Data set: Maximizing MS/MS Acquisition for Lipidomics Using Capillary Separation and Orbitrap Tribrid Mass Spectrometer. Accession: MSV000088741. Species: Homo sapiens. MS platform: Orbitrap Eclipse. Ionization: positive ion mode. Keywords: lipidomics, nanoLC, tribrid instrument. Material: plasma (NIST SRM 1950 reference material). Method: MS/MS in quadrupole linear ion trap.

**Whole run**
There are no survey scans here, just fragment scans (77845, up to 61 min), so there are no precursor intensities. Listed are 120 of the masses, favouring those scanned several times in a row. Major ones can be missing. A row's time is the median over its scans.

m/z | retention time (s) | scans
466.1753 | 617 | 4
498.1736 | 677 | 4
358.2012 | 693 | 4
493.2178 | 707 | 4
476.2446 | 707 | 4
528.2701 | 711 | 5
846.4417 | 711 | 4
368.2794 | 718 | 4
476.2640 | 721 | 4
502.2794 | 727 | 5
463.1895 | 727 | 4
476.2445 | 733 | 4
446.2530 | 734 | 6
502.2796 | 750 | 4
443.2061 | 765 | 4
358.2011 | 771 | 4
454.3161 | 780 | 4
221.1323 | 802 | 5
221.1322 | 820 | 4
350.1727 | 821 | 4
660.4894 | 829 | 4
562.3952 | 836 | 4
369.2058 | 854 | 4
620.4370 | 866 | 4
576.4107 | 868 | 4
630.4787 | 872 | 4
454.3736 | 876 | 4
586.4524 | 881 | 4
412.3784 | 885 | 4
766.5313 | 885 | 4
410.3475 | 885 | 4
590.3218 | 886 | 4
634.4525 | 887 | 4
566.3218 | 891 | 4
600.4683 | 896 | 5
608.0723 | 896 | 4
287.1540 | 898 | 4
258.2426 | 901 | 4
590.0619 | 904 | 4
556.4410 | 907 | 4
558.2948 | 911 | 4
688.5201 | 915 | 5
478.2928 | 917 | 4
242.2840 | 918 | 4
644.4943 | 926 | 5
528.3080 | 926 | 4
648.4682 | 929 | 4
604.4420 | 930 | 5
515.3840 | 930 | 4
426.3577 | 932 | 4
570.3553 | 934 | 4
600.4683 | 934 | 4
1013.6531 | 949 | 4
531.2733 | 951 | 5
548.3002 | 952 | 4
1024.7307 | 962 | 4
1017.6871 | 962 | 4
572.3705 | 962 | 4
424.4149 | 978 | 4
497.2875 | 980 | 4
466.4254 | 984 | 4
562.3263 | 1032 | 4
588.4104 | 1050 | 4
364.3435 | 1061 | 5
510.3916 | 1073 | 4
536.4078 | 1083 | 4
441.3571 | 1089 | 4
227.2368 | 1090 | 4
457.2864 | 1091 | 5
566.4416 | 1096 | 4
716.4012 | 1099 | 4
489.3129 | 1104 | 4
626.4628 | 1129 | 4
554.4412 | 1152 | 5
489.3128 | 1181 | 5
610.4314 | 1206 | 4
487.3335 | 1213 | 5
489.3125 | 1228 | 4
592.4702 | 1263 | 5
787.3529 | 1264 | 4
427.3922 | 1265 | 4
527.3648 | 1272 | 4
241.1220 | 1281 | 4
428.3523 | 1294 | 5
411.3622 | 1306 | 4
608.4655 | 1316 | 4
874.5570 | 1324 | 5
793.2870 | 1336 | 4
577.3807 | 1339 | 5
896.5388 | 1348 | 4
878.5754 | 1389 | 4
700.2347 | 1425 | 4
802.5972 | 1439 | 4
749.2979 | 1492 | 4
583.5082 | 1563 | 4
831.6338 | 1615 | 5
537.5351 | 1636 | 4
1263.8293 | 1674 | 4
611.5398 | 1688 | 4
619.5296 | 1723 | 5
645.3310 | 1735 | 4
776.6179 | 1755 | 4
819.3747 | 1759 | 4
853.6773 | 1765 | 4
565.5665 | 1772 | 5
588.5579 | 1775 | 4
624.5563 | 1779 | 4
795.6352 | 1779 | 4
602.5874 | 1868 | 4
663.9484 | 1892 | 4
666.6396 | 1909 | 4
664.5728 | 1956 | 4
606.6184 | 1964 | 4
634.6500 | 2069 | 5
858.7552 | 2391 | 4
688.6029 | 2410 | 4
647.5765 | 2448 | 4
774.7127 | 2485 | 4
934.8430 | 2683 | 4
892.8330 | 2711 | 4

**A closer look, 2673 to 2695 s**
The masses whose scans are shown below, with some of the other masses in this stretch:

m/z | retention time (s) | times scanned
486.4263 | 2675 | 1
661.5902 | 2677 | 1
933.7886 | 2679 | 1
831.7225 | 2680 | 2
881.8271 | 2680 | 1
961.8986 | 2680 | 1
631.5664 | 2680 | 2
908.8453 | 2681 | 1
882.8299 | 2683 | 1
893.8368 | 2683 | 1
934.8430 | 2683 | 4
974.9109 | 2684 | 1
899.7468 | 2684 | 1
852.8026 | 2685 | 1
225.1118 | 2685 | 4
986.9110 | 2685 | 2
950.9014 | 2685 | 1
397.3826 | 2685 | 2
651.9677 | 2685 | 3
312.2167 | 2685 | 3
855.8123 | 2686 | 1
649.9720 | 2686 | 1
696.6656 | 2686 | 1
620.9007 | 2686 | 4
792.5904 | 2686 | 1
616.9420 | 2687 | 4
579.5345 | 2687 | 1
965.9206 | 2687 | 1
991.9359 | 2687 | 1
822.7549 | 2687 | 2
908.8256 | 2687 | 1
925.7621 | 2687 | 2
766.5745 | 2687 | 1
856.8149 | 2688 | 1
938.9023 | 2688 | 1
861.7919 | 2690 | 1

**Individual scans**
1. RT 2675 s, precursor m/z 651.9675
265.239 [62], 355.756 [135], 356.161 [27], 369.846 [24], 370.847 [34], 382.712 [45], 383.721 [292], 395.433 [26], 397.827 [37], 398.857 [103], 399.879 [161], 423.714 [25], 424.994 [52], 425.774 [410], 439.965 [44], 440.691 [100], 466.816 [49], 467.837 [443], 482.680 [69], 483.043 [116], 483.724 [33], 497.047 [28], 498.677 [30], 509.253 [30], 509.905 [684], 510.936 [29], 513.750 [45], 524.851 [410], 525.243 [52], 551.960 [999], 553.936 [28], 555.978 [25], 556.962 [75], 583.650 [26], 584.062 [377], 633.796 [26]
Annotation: Likely inorganic or metal-containing ion.

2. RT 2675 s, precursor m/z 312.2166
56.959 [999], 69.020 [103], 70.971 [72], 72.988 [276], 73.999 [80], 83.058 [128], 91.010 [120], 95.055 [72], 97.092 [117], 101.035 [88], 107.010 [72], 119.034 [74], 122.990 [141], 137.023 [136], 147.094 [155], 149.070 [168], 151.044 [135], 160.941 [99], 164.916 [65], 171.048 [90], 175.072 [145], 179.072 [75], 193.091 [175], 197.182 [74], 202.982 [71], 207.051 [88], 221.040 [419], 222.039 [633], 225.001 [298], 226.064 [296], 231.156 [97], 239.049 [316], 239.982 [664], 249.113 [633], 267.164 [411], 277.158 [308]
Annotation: Ion formula probably C17H30NO4+. This scan alone may not settle the call. Much of the strong signal is not assigned to this ion.

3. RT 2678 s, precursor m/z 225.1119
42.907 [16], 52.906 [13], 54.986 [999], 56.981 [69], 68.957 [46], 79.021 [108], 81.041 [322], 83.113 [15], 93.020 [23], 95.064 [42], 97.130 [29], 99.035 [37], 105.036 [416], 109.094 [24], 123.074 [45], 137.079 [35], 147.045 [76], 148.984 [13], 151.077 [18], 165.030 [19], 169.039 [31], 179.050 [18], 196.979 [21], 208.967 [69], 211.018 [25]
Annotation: Composition C12H17O4+; not identified further. This scan alone may not settle the call.

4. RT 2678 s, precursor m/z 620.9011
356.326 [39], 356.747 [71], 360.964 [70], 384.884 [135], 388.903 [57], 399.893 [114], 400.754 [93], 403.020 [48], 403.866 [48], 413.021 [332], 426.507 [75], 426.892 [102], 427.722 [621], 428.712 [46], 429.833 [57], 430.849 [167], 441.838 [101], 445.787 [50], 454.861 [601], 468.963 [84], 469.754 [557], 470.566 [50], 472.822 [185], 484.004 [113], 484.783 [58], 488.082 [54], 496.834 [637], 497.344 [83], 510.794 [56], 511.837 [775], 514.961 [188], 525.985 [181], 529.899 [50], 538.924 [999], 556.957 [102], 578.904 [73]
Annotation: Likely inorganic or metal-containing ion.

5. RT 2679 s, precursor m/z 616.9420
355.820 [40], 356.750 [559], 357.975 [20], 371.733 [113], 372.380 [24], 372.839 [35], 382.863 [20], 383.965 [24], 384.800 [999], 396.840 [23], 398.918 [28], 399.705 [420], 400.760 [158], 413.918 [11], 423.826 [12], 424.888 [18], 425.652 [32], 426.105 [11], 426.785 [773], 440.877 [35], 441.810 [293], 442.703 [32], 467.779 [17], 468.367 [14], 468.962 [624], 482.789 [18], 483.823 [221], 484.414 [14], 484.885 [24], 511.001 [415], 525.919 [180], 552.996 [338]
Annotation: Likely inorganic or metal-containing ion.

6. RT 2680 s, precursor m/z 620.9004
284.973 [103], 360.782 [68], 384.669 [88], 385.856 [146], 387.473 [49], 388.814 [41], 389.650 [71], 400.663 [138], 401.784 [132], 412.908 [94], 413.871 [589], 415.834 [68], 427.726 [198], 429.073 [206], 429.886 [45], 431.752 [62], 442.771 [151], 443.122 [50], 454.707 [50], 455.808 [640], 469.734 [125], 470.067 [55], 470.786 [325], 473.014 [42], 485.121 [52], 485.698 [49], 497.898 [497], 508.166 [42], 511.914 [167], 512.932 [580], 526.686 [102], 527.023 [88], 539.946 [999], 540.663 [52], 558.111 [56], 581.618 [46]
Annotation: Likely inorganic or metal-containing ion.

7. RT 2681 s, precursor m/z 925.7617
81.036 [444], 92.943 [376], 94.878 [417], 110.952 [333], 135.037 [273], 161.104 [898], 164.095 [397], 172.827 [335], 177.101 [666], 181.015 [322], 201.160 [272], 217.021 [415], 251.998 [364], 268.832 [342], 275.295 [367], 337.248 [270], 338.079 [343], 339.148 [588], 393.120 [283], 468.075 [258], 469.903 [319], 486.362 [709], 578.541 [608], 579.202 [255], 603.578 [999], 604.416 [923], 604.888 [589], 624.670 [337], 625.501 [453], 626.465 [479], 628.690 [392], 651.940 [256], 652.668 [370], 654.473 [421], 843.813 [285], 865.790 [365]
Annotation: Ion formula probably C57H106KO6+. Another ion of the same compound would help confirm this.

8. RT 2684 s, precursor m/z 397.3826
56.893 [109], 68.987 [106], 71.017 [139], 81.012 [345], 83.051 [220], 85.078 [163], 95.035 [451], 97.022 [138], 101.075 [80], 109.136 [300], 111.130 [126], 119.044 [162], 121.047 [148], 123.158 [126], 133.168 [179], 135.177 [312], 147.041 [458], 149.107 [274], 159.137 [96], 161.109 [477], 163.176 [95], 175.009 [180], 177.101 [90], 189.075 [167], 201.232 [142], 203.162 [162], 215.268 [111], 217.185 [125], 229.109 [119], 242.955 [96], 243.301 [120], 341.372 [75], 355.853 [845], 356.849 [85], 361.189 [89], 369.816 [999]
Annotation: Unassigned.

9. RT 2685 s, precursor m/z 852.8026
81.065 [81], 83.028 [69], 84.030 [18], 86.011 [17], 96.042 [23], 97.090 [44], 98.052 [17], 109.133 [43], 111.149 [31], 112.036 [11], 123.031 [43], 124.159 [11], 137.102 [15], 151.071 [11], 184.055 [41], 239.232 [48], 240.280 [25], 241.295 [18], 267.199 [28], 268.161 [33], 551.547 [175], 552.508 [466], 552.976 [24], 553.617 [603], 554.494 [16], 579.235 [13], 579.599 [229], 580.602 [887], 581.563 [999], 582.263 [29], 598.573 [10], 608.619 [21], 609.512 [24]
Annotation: Ion formula probably C53H106NO6+.

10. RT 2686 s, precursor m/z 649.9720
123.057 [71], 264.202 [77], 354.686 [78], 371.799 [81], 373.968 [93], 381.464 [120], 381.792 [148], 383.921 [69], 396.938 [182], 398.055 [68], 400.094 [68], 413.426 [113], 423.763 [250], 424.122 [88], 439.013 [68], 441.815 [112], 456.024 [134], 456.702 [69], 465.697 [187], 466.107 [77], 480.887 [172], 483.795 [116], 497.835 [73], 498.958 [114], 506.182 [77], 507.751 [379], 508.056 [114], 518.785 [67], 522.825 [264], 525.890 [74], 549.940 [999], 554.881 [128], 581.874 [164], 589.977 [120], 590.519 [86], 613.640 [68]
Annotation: Likely inorganic or metal-containing ion.

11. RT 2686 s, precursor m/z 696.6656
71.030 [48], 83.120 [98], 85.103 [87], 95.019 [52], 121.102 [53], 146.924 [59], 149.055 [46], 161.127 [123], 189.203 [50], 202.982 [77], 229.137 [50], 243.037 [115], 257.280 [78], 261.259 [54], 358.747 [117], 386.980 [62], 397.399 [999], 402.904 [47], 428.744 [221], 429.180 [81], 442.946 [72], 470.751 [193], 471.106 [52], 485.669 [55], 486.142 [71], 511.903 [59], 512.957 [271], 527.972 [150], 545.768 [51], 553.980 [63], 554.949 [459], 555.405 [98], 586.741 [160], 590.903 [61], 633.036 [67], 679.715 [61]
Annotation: Ion formula probably C47H86NO2+. Much of the strong signal is not assigned to this ion.

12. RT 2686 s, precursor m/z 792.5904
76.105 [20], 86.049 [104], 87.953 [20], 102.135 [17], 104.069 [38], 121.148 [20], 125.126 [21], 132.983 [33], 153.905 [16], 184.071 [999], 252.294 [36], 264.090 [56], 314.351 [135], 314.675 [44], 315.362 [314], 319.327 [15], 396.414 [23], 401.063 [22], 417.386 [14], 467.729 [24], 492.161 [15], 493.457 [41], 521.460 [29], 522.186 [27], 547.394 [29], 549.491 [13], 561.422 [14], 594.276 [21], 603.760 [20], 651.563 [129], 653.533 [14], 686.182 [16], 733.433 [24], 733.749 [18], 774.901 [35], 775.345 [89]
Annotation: Ion formula probably C46H83NO7P+.

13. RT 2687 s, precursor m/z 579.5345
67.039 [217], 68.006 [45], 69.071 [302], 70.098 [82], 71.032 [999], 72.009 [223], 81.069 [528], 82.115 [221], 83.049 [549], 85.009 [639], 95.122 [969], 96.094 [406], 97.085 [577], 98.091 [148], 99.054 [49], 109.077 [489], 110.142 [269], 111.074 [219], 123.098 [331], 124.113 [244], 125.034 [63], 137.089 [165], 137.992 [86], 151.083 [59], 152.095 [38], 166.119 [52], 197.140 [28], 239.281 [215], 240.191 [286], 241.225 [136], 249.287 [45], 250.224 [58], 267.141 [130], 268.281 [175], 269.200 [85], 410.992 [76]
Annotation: Unknown.

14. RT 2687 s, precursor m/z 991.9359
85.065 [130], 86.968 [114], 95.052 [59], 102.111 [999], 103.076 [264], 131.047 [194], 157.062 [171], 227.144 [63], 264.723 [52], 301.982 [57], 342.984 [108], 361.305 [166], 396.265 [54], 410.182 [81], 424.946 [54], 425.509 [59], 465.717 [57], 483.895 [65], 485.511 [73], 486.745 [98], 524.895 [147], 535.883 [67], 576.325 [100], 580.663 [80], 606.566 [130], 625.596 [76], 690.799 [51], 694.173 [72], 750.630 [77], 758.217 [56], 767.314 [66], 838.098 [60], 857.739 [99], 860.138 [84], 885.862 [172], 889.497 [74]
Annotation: Ion formula probably C62H123N2O6+. Another ion of the same compound would help confirm this. Much of the strong signal is not assigned to this ion.

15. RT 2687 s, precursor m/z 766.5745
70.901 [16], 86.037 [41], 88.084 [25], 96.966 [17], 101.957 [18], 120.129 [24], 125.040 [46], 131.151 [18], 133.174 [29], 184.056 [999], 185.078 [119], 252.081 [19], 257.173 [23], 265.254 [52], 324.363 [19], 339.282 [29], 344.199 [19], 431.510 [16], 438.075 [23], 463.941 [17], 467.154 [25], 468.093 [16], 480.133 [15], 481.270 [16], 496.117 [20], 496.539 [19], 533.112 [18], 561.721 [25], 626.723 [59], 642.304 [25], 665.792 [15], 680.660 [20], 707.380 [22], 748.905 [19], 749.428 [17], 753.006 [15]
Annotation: Ion formula probably C44H81NO7P+.

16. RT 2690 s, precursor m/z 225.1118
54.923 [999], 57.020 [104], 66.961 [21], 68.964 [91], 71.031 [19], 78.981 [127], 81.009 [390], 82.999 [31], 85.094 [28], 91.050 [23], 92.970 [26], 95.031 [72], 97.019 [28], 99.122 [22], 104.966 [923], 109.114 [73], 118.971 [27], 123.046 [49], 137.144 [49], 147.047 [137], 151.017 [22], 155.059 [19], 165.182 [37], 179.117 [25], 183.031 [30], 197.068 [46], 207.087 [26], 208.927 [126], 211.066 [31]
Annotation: Composition C12H17O4+; not identified further. This scan alone may not settle the call.

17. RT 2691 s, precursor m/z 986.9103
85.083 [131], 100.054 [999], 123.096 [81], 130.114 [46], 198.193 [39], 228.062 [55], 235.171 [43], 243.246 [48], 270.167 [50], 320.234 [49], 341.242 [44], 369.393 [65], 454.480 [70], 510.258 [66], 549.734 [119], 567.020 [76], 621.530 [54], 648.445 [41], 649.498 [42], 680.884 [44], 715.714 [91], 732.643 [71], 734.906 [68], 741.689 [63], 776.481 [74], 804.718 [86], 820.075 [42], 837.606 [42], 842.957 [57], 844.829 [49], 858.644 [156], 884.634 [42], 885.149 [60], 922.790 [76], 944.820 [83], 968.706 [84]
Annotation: Ion formula probably C63H120NO6+. Much of the strong signal is not assigned to this ion.

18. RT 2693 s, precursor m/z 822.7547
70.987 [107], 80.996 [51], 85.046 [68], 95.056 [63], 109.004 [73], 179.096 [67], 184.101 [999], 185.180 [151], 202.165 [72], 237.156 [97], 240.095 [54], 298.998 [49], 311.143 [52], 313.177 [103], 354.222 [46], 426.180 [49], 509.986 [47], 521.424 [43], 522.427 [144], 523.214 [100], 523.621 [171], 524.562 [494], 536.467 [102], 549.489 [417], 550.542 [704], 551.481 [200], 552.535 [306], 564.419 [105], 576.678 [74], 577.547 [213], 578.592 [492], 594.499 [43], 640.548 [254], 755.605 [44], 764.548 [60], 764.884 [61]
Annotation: Ion formula probably C51H100NO6+.

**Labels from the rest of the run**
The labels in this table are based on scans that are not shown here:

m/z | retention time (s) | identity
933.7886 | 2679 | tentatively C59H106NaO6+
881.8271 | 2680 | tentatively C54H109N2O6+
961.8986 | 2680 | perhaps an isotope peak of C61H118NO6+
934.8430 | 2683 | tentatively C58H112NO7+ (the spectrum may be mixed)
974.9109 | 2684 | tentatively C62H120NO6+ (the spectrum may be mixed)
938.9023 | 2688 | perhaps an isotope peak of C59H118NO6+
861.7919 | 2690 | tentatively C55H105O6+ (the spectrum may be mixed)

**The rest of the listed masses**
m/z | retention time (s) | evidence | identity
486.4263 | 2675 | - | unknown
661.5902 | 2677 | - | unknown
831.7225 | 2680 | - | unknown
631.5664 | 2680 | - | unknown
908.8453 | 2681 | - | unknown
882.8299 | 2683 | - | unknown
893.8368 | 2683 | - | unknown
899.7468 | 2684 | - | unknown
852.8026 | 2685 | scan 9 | tentatively C53H106NO6+
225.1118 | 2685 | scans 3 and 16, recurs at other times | probably C12H17O4+ (perhaps background, or a peak's tail)
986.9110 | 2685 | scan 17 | tentatively C63H120NO6+ (the spectrum may be mixed)
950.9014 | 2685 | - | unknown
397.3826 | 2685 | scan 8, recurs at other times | unknown (perhaps background, or a peak's tail)
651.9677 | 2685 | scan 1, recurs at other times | probably an inorganic or metal-containing ion (perhaps background, or a peak's tail)
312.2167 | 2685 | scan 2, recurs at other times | tentatively C17H30NO4+ (the spectrum may be mixed) (perhaps background, or a peak's tail)
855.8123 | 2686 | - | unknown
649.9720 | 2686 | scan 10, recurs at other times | probably an inorganic or metal-containing ion (perhaps background, or a peak's tail)
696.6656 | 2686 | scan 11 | tentatively C47H86NO2+ (the spectrum may be mixed)
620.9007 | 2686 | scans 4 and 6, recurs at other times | probably an inorganic or metal-containing ion (perhaps background, or a peak's tail)
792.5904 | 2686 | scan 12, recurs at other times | tentatively C46H83NO7P+ (perhaps background, or a peak's tail)
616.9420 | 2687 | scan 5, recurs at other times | probably an inorganic or metal-containing ion (perhaps background, or a peak's tail)
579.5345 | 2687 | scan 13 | unknown
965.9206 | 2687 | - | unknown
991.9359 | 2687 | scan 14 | tentatively C62H123N2O6+ (the spectrum may be mixed)
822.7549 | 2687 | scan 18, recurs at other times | tentatively C51H100NO6+ (perhaps background, or a peak's tail)
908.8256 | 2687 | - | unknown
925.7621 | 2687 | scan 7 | tentatively C57H106KO6+
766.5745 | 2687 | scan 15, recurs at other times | tentatively C44H81NO7P+ (perhaps background, or a peak's tail)
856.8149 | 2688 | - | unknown